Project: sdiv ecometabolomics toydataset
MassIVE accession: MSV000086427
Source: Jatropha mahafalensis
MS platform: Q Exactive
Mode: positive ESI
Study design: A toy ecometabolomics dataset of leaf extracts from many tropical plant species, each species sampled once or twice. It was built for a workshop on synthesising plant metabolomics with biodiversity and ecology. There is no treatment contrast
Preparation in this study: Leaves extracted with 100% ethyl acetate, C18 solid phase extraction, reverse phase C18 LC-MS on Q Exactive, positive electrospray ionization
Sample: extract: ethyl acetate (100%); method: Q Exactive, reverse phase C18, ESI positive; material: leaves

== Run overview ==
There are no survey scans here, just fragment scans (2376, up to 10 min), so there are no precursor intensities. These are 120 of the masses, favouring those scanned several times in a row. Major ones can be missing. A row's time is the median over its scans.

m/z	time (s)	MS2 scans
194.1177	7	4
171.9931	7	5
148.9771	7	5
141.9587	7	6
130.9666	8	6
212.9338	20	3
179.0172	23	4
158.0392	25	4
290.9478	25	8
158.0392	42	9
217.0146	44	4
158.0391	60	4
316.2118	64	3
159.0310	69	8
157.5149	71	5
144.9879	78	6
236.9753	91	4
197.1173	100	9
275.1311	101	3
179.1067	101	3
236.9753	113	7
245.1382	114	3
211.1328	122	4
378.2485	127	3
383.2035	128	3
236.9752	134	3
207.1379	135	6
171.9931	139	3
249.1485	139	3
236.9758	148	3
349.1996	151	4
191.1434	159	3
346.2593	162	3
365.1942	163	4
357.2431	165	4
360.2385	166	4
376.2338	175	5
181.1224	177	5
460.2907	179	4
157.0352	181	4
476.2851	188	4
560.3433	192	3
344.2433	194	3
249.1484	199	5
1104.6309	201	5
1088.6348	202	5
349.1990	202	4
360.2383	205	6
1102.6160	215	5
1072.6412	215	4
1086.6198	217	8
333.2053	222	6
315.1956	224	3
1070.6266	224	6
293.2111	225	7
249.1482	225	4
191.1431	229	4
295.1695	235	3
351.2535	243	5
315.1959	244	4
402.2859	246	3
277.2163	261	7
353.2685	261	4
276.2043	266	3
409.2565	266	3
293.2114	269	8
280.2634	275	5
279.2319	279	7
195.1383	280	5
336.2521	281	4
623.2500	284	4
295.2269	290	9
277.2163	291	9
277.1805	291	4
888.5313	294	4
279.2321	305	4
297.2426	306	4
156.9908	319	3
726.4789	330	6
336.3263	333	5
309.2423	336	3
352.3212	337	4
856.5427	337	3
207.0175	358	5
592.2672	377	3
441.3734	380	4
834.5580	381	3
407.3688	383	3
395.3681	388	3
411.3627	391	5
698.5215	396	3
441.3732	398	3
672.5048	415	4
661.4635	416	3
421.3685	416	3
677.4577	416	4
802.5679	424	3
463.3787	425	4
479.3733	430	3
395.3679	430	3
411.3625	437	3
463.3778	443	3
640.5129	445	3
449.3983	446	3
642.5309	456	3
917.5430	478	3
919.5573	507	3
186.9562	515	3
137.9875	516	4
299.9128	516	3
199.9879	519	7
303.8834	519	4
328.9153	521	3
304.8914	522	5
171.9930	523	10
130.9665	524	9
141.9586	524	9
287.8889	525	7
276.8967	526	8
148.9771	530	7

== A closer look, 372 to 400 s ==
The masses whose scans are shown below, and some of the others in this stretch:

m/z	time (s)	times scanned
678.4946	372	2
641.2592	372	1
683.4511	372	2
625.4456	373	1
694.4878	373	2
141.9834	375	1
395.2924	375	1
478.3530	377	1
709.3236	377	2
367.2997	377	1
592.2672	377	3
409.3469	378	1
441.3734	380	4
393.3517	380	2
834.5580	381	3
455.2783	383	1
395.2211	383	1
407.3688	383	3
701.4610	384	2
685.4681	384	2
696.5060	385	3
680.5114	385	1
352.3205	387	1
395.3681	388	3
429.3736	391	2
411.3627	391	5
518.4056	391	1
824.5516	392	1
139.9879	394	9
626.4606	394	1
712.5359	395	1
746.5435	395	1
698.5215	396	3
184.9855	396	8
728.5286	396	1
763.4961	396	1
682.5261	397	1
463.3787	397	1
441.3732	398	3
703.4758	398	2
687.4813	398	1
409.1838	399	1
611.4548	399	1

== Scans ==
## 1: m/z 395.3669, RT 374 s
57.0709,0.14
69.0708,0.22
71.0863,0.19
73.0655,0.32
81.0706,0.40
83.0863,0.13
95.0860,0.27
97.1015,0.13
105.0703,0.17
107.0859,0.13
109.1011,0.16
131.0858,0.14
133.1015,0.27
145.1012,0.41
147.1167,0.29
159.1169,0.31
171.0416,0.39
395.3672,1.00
C29H47+; most likely C29H50O2 as [M+H-2H2O]+. No structure assigned. (p = 0.85). Likely class: Steroids and steroid derivatives.
Peak assignments: 395.3672: C29H47+ (precursor); 159.1169: C12H15+; 147.1167: C11H15+; 145.1012: C11H13+; 131.0858: C10H11+; 109.1011: C8H13+; 107.0859: C8H11+; 105.0703: C8H9+; 97.1015: C7H13+; 95.0860: C7H11+; 83.0863: C6H11+; 81.0706: C6H9+; 71.0863: C5H11+; 69.0708: C5H9+; 57.0709: C4H9+

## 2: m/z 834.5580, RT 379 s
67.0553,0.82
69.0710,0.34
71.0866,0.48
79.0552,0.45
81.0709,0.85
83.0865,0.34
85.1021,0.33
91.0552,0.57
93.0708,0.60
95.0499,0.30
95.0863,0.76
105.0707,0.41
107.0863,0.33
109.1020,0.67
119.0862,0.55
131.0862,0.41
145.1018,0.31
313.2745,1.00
Small ions: 145.1018 C11H13+, 131.0862 C10H11+, 119.0862 C9H11+, 109.1020 C8H13+, 107.0863 C8H11+, 105.0707 C8H9+, 95.0863 C7H11+, 95.0499 C6H7O+, 93.0708 C7H9+, 91.0552 C7H7+, 85.1021 C6H13+, 83.0865 C6H11+, 81.0709 C6H9+, 79.0552 C6H7+, 71.0866 C5H11+, 69.0710 C5H9+, 67.0553 C5H7+. Possible markers: 91.0552 (benzyl or tropylium). No formula scored well. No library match.

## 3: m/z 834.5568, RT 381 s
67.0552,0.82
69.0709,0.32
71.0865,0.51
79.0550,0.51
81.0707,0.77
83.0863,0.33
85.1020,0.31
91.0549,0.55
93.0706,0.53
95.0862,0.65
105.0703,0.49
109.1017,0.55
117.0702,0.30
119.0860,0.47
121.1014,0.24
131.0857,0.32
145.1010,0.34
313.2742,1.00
Small ions: 145.1010 C11H13+, 131.0857 C10H11+, 119.0860 C9H11+, 117.0702 C9H9+, 109.1017 C8H13+, 105.0703 C8H9+, 95.0862 C7H11+, 93.0706 C7H9+, 91.0549 C7H7+, 85.1020 C6H13+, 83.0863 C6H11+, 81.0707 C6H9+, 79.0550 C6H7+, 71.0865 C5H11+, 69.0709 C5H9+, 67.0552 C5H7+. Possible markers: 91.0549 (benzyl or tropylium). No formula scored well. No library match.

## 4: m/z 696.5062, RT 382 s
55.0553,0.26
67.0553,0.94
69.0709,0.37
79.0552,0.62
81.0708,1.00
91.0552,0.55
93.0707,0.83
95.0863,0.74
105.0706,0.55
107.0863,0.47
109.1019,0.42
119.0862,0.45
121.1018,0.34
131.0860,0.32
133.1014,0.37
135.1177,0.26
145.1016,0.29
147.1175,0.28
Small ions: 147.1175 C11H15+, 145.1016 C11H13+, 135.1177 C10H15+, 131.0860 C10H11+, 119.0862 C9H11+, 109.1019 C8H13+, 107.0863 C8H11+, 105.0706 C8H9+, 95.0863 C7H11+, 93.0707 C7H9+, 91.0552 C7H7+, 81.0708 C6H9+, 79.0552 C6H7+, 69.0709 C5H9+, 67.0553 C5H7+. Possible markers: 91.0552 (benzyl or tropylium). Tentative formulas, best first: C39H70NO9+ 0.49. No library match.

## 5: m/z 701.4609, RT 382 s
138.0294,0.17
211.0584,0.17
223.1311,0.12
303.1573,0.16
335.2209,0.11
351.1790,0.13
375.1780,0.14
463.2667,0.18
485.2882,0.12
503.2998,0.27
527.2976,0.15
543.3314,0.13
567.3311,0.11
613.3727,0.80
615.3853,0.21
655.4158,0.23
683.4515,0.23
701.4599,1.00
Mass differences fit H2O to 683.4515. No formula scored well. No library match.

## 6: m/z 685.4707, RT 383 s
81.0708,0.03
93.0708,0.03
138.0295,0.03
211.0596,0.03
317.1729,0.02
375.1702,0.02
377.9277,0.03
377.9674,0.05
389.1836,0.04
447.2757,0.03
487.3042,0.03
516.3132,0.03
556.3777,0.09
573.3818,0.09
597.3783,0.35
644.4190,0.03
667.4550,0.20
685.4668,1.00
Small ions: 138.0295 C5H4N3O2+, 93.0708 C7H9+, 81.0708 C6H9+. No formula scored well. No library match.

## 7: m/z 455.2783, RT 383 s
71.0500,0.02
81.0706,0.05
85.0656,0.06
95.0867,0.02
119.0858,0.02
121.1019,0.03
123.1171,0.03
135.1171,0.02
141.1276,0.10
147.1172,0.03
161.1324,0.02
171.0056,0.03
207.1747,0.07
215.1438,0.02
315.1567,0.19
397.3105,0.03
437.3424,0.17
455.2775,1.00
Small ions: 161.1324 C12H17+, 147.1172 C11H15+, 135.1171 C10H15+, 123.1171 C9H15+, 119.0858 C9H11+, 95.0867 C7H11+, 85.0656 C5H9O+, 81.0706 C6H9+, 71.0500 C4H7O+. No formula scored well. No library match.

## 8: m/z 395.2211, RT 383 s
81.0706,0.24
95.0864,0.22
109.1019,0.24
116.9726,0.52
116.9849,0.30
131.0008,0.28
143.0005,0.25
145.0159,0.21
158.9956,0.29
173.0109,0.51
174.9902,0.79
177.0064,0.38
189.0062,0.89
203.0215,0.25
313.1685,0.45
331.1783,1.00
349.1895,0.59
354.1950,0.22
Small ions: 109.1019 C8H13+, 95.0864 C7H11+, 81.0706 C6H9+. No formula scored well. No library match.

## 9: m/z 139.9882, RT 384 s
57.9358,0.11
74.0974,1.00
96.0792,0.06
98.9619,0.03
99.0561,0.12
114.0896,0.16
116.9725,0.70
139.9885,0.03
Likely inorganic or metal-containing ion. A better scan would help confirm this. (p = 0.78)

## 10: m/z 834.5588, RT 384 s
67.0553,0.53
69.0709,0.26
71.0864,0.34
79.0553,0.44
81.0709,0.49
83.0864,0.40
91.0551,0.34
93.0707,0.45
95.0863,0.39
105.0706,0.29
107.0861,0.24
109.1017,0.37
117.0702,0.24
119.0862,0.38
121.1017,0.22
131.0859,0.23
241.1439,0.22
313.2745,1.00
Small ions: 131.0859 C10H11+, 119.0862 C9H11+, 117.0702 C9H9+, 109.1017 C8H13+, 107.0861 C8H11+, 105.0706 C8H9+, 95.0863 C7H11+, 93.0707 C7H9+, 91.0551 C7H7+, 83.0864 C6H11+, 81.0709 C6H9+, 79.0553 C6H7+, 71.0864 C5H11+, 69.0709 C5H9+, 67.0553 C5H7+. Possible markers: 91.0551 (benzyl or tropylium). No formula scored well. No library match.

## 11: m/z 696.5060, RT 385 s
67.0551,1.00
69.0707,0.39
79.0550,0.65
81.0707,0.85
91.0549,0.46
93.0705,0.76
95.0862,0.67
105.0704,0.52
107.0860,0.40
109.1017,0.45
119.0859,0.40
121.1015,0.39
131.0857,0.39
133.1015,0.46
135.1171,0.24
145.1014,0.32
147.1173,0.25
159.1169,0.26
Tentative formulas, best first: C39H70NO9+ 0.73. The first would be C39H69NO9 as [M+H]+. Under C39H70NO9+: peaks explained: 159.1169 C12H15+, 147.1173 C11H15+, 145.1014 C11H13+, 135.1171 C10H15+, 131.0857 C10H11+, 119.0859 C9H11+, 109.1017 C8H13+, 107.0860 C8H11+, 105.0704 C8H9+, 95.0862 C7H11+, 93.0705 C7H9+, 91.0549 C7H7+, 81.0707 C6H9+, 79.0550 C6H7+, 69.0707 C5H9+, 67.0551 C5H7+. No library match.

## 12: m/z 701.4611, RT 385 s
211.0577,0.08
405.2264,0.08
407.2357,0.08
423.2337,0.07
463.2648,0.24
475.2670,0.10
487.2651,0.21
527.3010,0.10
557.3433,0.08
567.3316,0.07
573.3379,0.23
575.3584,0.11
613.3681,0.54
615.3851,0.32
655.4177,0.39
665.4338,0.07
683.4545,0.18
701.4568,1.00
Mass differences fit H2O to 683.4545. No formula scored well. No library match.

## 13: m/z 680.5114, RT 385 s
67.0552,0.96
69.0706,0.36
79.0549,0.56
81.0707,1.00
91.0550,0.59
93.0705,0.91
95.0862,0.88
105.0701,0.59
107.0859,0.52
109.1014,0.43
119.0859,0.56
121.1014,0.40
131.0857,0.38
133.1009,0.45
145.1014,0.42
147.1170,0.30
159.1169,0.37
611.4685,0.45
Best ion formula, uncertain: C39H70NO8+.
Peak assignments: 159.1169: C12H15+; 147.1170: C11H15+; 145.1014: C11H13+; 131.0857: C10H11+; 119.0859: C9H11+; 109.1014: C8H13+; 107.0859: C8H11+; 105.0701: C8H9+; 95.0862: C7H11+; 93.0705: C7H9+; 91.0550: C7H7+; 81.0707: C6H9+; 79.0549: C6H7+; 69.0706: C5H9+; 67.0552: C5H7+

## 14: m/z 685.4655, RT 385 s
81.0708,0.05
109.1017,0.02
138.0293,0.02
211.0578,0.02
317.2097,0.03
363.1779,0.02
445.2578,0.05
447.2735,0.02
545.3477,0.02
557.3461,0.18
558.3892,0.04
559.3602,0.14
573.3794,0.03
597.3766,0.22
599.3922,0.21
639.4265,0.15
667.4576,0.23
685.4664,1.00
Best ion formula, uncertain: C39H66NaO8+. This ion alone may not settle the call. (p = 0.59).
Peak assignments: 685.4664: C39H66NaO8+ (precursor); 667.4576: C39H64NaO7+ (loss of H2O); 639.4265: C37H60NaO7+ (loss of C2H6O); 599.3922: C34H56NaO7+ (loss of C5H10O); 597.3766: C34H54NaO7+ (loss of C5H12O); 559.3602: C31H52NaO7+ (loss of C8H14O); 558.3892: C32H55NaO6+•; 557.3461: C31H50NaO7+ (loss of C8H16O); 363.1779: C18H28NaO6+; 317.2097: C18H30NaO3+; 211.0578: C8H12NaO5+; 109.1017: C8H13+; 81.0708: C6H9+

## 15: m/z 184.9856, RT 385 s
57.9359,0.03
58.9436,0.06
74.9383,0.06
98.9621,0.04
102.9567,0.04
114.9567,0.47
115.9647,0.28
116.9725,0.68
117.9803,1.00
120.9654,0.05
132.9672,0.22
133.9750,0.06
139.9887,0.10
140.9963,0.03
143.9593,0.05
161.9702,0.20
Likely inorganic or metal-containing ion. (p = 0.80)

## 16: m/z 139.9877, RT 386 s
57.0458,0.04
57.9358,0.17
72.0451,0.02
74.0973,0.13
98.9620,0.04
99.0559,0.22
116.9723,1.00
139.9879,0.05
Likely inorganic or metal-containing ion. A better scan would help confirm this. (p = 0.76)

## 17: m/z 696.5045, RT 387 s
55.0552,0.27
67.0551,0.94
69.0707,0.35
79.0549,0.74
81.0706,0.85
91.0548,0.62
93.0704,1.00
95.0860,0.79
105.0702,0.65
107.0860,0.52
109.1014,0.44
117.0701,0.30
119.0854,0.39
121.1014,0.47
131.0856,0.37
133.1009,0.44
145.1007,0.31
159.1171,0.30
Tentative formulas, best first: C39H70NO9+ 0.83. The first would be C39H69NO9 as [M+H]+. Under C39H70NO9+: assigned product ions: 159.1171 C12H15+, 131.0856 C10H11+, 119.0854 C9H11+, 117.0701 C9H9+, 109.1014 C8H13+, 107.0860 C8H11+, 105.0702 C8H9+, 95.0860 C7H11+, 93.0704 C7H9+, 91.0548 C7H7+, 81.0706 C6H9+, 79.0549 C6H7+, 69.0707 C5H9+, 67.0551 C5H7+, 55.0552 C4H7+. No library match.

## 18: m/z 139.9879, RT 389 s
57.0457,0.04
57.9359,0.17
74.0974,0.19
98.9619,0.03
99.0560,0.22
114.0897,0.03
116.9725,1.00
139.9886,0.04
Likely inorganic or metal-containing ion. A better scan would help confirm this. (p = 0.78)

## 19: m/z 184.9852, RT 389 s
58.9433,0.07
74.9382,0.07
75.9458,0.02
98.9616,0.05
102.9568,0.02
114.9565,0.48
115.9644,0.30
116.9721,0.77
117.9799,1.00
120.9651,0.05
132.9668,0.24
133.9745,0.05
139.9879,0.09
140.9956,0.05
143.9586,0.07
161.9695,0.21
Likely inorganic or metal-containing ion. (p = 0.80)

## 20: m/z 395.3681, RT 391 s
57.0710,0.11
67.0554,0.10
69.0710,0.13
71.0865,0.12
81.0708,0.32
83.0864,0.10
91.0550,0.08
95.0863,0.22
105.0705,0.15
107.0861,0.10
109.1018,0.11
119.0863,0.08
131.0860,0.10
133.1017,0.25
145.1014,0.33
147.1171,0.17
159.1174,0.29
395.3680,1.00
C29H47+; most likely C29H50O2 as [M+H-2H2O]+. No structure assigned. (p = 0.86). Likely class: Steroids and steroid derivatives.
Peak assignments: 395.3680: C29H47+ (precursor); 159.1174: C12H15+; 147.1171: C11H15+; 145.1014: C11H13+; 131.0860: C10H11+; 119.0863: C9H11+; 109.1018: C8H13+; 107.0861: C8H11+; 105.0705: C8H9+; 95.0863: C7H11+; 91.0550: C7H7+; 83.0864: C6H11+; 81.0708: C6H9+; 71.0865: C5H11+; 69.0710: C5H9+; 67.0554: C5H7+; 57.0710: C4H9+

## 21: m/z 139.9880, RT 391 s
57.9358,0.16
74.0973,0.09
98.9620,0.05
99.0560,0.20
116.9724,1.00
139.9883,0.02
Likely inorganic or metal-containing ion. A better scan would help confirm this. (p = 0.78)

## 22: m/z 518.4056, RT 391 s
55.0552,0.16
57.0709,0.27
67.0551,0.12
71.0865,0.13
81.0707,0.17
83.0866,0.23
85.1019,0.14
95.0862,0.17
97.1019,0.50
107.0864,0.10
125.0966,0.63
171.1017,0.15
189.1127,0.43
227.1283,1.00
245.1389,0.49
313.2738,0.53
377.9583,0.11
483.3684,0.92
Best ion formula, uncertain: C28H56NO7+.
Peak assignments: 483.3684: C28H51O6+ (loss of H2O + NH3); 313.2738: C19H37O3+; 245.1389: C12H21O5+; 227.1283: C12H19O4+; 189.1127: C9H17O4+; 171.1017: C9H15O3+; 125.0966: C8H13O+; 107.0864: C8H11+; 97.1019: C7H13+; 95.0862: C7H11+; 85.1019: C6H13+; 83.0866: C6H11+; 81.0707: C6H9+; 71.0865: C5H11+; 67.0551: C5H7+; 57.0709: C4H9+; 55.0552: C4H7+

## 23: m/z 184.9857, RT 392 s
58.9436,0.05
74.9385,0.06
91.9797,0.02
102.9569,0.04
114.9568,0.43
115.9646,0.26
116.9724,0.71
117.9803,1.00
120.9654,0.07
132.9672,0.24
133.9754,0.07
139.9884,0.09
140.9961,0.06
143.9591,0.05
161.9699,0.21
Likely inorganic or metal-containing ion. (p = 0.80)

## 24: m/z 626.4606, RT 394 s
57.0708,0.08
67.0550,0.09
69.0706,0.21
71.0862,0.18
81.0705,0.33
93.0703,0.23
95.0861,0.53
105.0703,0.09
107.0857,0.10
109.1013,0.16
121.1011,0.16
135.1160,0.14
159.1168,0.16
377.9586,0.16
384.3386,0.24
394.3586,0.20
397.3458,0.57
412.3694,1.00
Best ion formula, uncertain: C35H64NO8+. (p = 0.67).
Peak assignments: 412.3694: C29H48O+•; 384.3386: C27H44O+•; 159.1168: C12H15+; 109.1013: C8H13+; 107.0857: C8H11+; 105.0703: C8H9+; 95.0861: C7H11+; 93.0703: C7H9+; 81.0705: C6H9+; 71.0862: C5H11+; 69.0706: C5H9+; 67.0550: C5H7+; 57.0708: C4H9+

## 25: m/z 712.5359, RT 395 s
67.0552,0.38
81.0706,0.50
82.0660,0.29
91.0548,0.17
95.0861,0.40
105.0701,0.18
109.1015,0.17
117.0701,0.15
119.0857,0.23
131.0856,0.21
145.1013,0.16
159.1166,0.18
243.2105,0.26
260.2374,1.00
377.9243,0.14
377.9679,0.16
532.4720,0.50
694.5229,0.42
A weak lead: HexCer 34:3;O3, C40H73NO9, [M+H]+. (p = 0.59).
Peak assignments: 260.2374: C18H30N+; 243.2105: C18H27+; 159.1166: C12H15+; 145.1013: C11H13+; 131.0856: C10H11+; 119.0857: C9H11+; 117.0701: C9H9+; 109.1015: C8H13+; 105.0701: C8H9+; 95.0861: C7H11+; 91.0548: C7H7+; 82.0660: C5H8N+; 81.0706: C6H9+; 67.0552: C5H7+

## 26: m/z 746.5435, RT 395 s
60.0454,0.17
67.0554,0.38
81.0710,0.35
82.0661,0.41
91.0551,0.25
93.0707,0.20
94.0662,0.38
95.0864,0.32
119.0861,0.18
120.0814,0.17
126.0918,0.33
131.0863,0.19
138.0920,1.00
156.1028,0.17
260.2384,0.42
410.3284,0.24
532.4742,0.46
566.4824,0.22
Mass differences fit C6H12O6 to 566.4824. Tentative formulas, best first: C40H76NO11+ 0.63. The first would be C40H75NO11 as [M+H]+. Under C40H76NO11+: assigned product ions: 566.4824 C34H64NO5+, 532.4742 C34H62NO3+, 410.3284 C24H44NO4+, 260.2384 C18H30N+, 156.1028 C8H14NO2+, 138.0920 C8H12NO+, 131.0863 C10H11+, 126.0918 C7H12NO+, 120.0814 C8H10N+, 119.0861 C9H11+, 95.0864 C7H11+, 94.0662 C6H8N+, 93.0707 C7H9+, 91.0551 C7H7+, 82.0661 C5H8N+, 81.0710 C6H9+, 67.0554 C5H7+, 60.0454 C2H6NO+. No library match.

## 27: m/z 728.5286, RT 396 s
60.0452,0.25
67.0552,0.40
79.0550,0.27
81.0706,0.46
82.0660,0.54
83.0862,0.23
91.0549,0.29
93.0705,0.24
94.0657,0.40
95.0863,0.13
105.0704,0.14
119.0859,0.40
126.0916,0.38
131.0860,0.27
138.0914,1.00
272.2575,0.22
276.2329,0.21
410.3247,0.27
A weak lead: HexCer 34:3;O4, C40H73NO10, [M+H]+. A better scan would help confirm this. (p = 0.52).
Peak assignments: 276.2329: C18H30NO+; 138.0914: C8H12NO+; 131.0860: C10H11+; 126.0916: C7H12NO+; 119.0859: C9H11+; 105.0704: C8H9+; 95.0863: C7H11+; 94.0657: C6H8N+; 93.0705: C7H9+; 91.0549: C7H7+; 83.0862: C6H11+; 82.0660: C5H8N+; 81.0706: C6H9+; 79.0550: C6H7+; 67.0552: C5H7+; 60.0452: C2H6NO+

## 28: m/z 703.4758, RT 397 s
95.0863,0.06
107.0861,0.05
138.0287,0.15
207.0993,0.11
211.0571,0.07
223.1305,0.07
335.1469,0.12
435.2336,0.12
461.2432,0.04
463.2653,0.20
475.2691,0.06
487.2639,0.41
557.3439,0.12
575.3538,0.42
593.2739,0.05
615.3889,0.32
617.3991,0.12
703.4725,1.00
Small ions: 107.0861 C8H11+, 95.0863 C7H11+. No formula scored well. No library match.

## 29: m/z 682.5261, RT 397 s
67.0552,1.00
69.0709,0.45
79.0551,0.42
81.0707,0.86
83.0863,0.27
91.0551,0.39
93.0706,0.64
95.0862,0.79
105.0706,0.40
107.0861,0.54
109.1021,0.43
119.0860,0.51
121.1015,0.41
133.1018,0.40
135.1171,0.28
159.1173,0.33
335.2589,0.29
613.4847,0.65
Tentative formulas, best first: C39H72NO8+ 0.85. Under C39H72NO8+: assigned product ions: 335.2589 C21H35O3+, 159.1173 C12H15+, 135.1171 C10H15+, 119.0860 C9H11+, 109.1021 C8H13+, 107.0861 C8H11+, 105.0706 C8H9+, 95.0862 C7H11+, 93.0706 C7H9+, 91.0551 C7H7+, 83.0863 C6H11+, 81.0707 C6H9+, 79.0551 C6H7+, 69.0709 C5H9+, 67.0552 C5H7+. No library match.

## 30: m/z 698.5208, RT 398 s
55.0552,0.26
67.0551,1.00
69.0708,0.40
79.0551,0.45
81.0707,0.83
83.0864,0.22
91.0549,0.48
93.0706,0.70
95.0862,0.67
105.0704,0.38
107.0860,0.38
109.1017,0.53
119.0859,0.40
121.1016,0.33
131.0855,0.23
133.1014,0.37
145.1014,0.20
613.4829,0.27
C39H72NO9+; most likely C39H68O9 as [M+NH4]+. No structure assigned. This ion alone may not settle the call. (p = 0.71).
Peak assignments: 145.1014: C11H13+; 131.0855: C10H11+; 119.0859: C9H11+; 109.1017: C8H13+; 107.0860: C8H11+; 105.0704: C8H9+; 95.0862: C7H11+; 93.0706: C7H9+; 91.0549: C7H7+; 83.0864: C6H11+; 81.0707: C6H9+; 79.0551: C6H7+; 69.0708: C5H9+; 67.0551: C5H7+; 55.0552: C4H7+

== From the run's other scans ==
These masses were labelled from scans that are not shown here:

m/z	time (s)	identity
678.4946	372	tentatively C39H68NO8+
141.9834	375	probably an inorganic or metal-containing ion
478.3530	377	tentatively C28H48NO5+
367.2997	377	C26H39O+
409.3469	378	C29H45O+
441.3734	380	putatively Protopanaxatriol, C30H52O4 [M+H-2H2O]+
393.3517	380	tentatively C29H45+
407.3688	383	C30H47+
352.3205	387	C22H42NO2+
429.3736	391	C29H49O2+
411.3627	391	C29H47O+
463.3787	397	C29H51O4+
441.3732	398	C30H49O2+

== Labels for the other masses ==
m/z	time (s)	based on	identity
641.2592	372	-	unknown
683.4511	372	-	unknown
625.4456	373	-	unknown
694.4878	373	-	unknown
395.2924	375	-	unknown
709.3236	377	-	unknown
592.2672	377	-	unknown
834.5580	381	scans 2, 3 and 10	unknown
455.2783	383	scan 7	unknown
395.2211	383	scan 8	unknown
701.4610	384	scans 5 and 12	unknown
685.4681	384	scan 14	tentatively C39H66NaO8+
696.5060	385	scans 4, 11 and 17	unknown
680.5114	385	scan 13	tentatively C39H70NO8+
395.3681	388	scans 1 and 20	probably C29H50O2 [M+H-2H2O]+
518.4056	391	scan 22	tentatively C28H56NO7+
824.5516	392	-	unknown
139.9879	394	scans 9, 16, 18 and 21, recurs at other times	probably an inorganic or metal-containing ion (perhaps background, or a peak's tail)
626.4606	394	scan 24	tentatively C35H64NO8+
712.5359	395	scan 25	tentatively HexCer 34:3;O3, C40H73NO9 [M+H]+
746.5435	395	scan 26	unknown
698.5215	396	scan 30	probably C39H68O9 [M+NH4]+
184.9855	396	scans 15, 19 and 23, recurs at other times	probably an inorganic or metal-containing ion (perhaps background, or a peak's tail)
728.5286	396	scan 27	tentatively HexCer 34:3;O4, C40H73NO10 [M+H]+
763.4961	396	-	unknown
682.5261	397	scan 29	unknown
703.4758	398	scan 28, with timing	probably [M+Na]+ of the molecule that gives 698.5215 (C39H68O9)
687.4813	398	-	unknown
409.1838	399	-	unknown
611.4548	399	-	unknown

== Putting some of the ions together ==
- At 396 s, 2 masses probably come from one molecule, C39H68O9: 698.5215 [M+NH4]+ and 703.4758 [M+Na]+.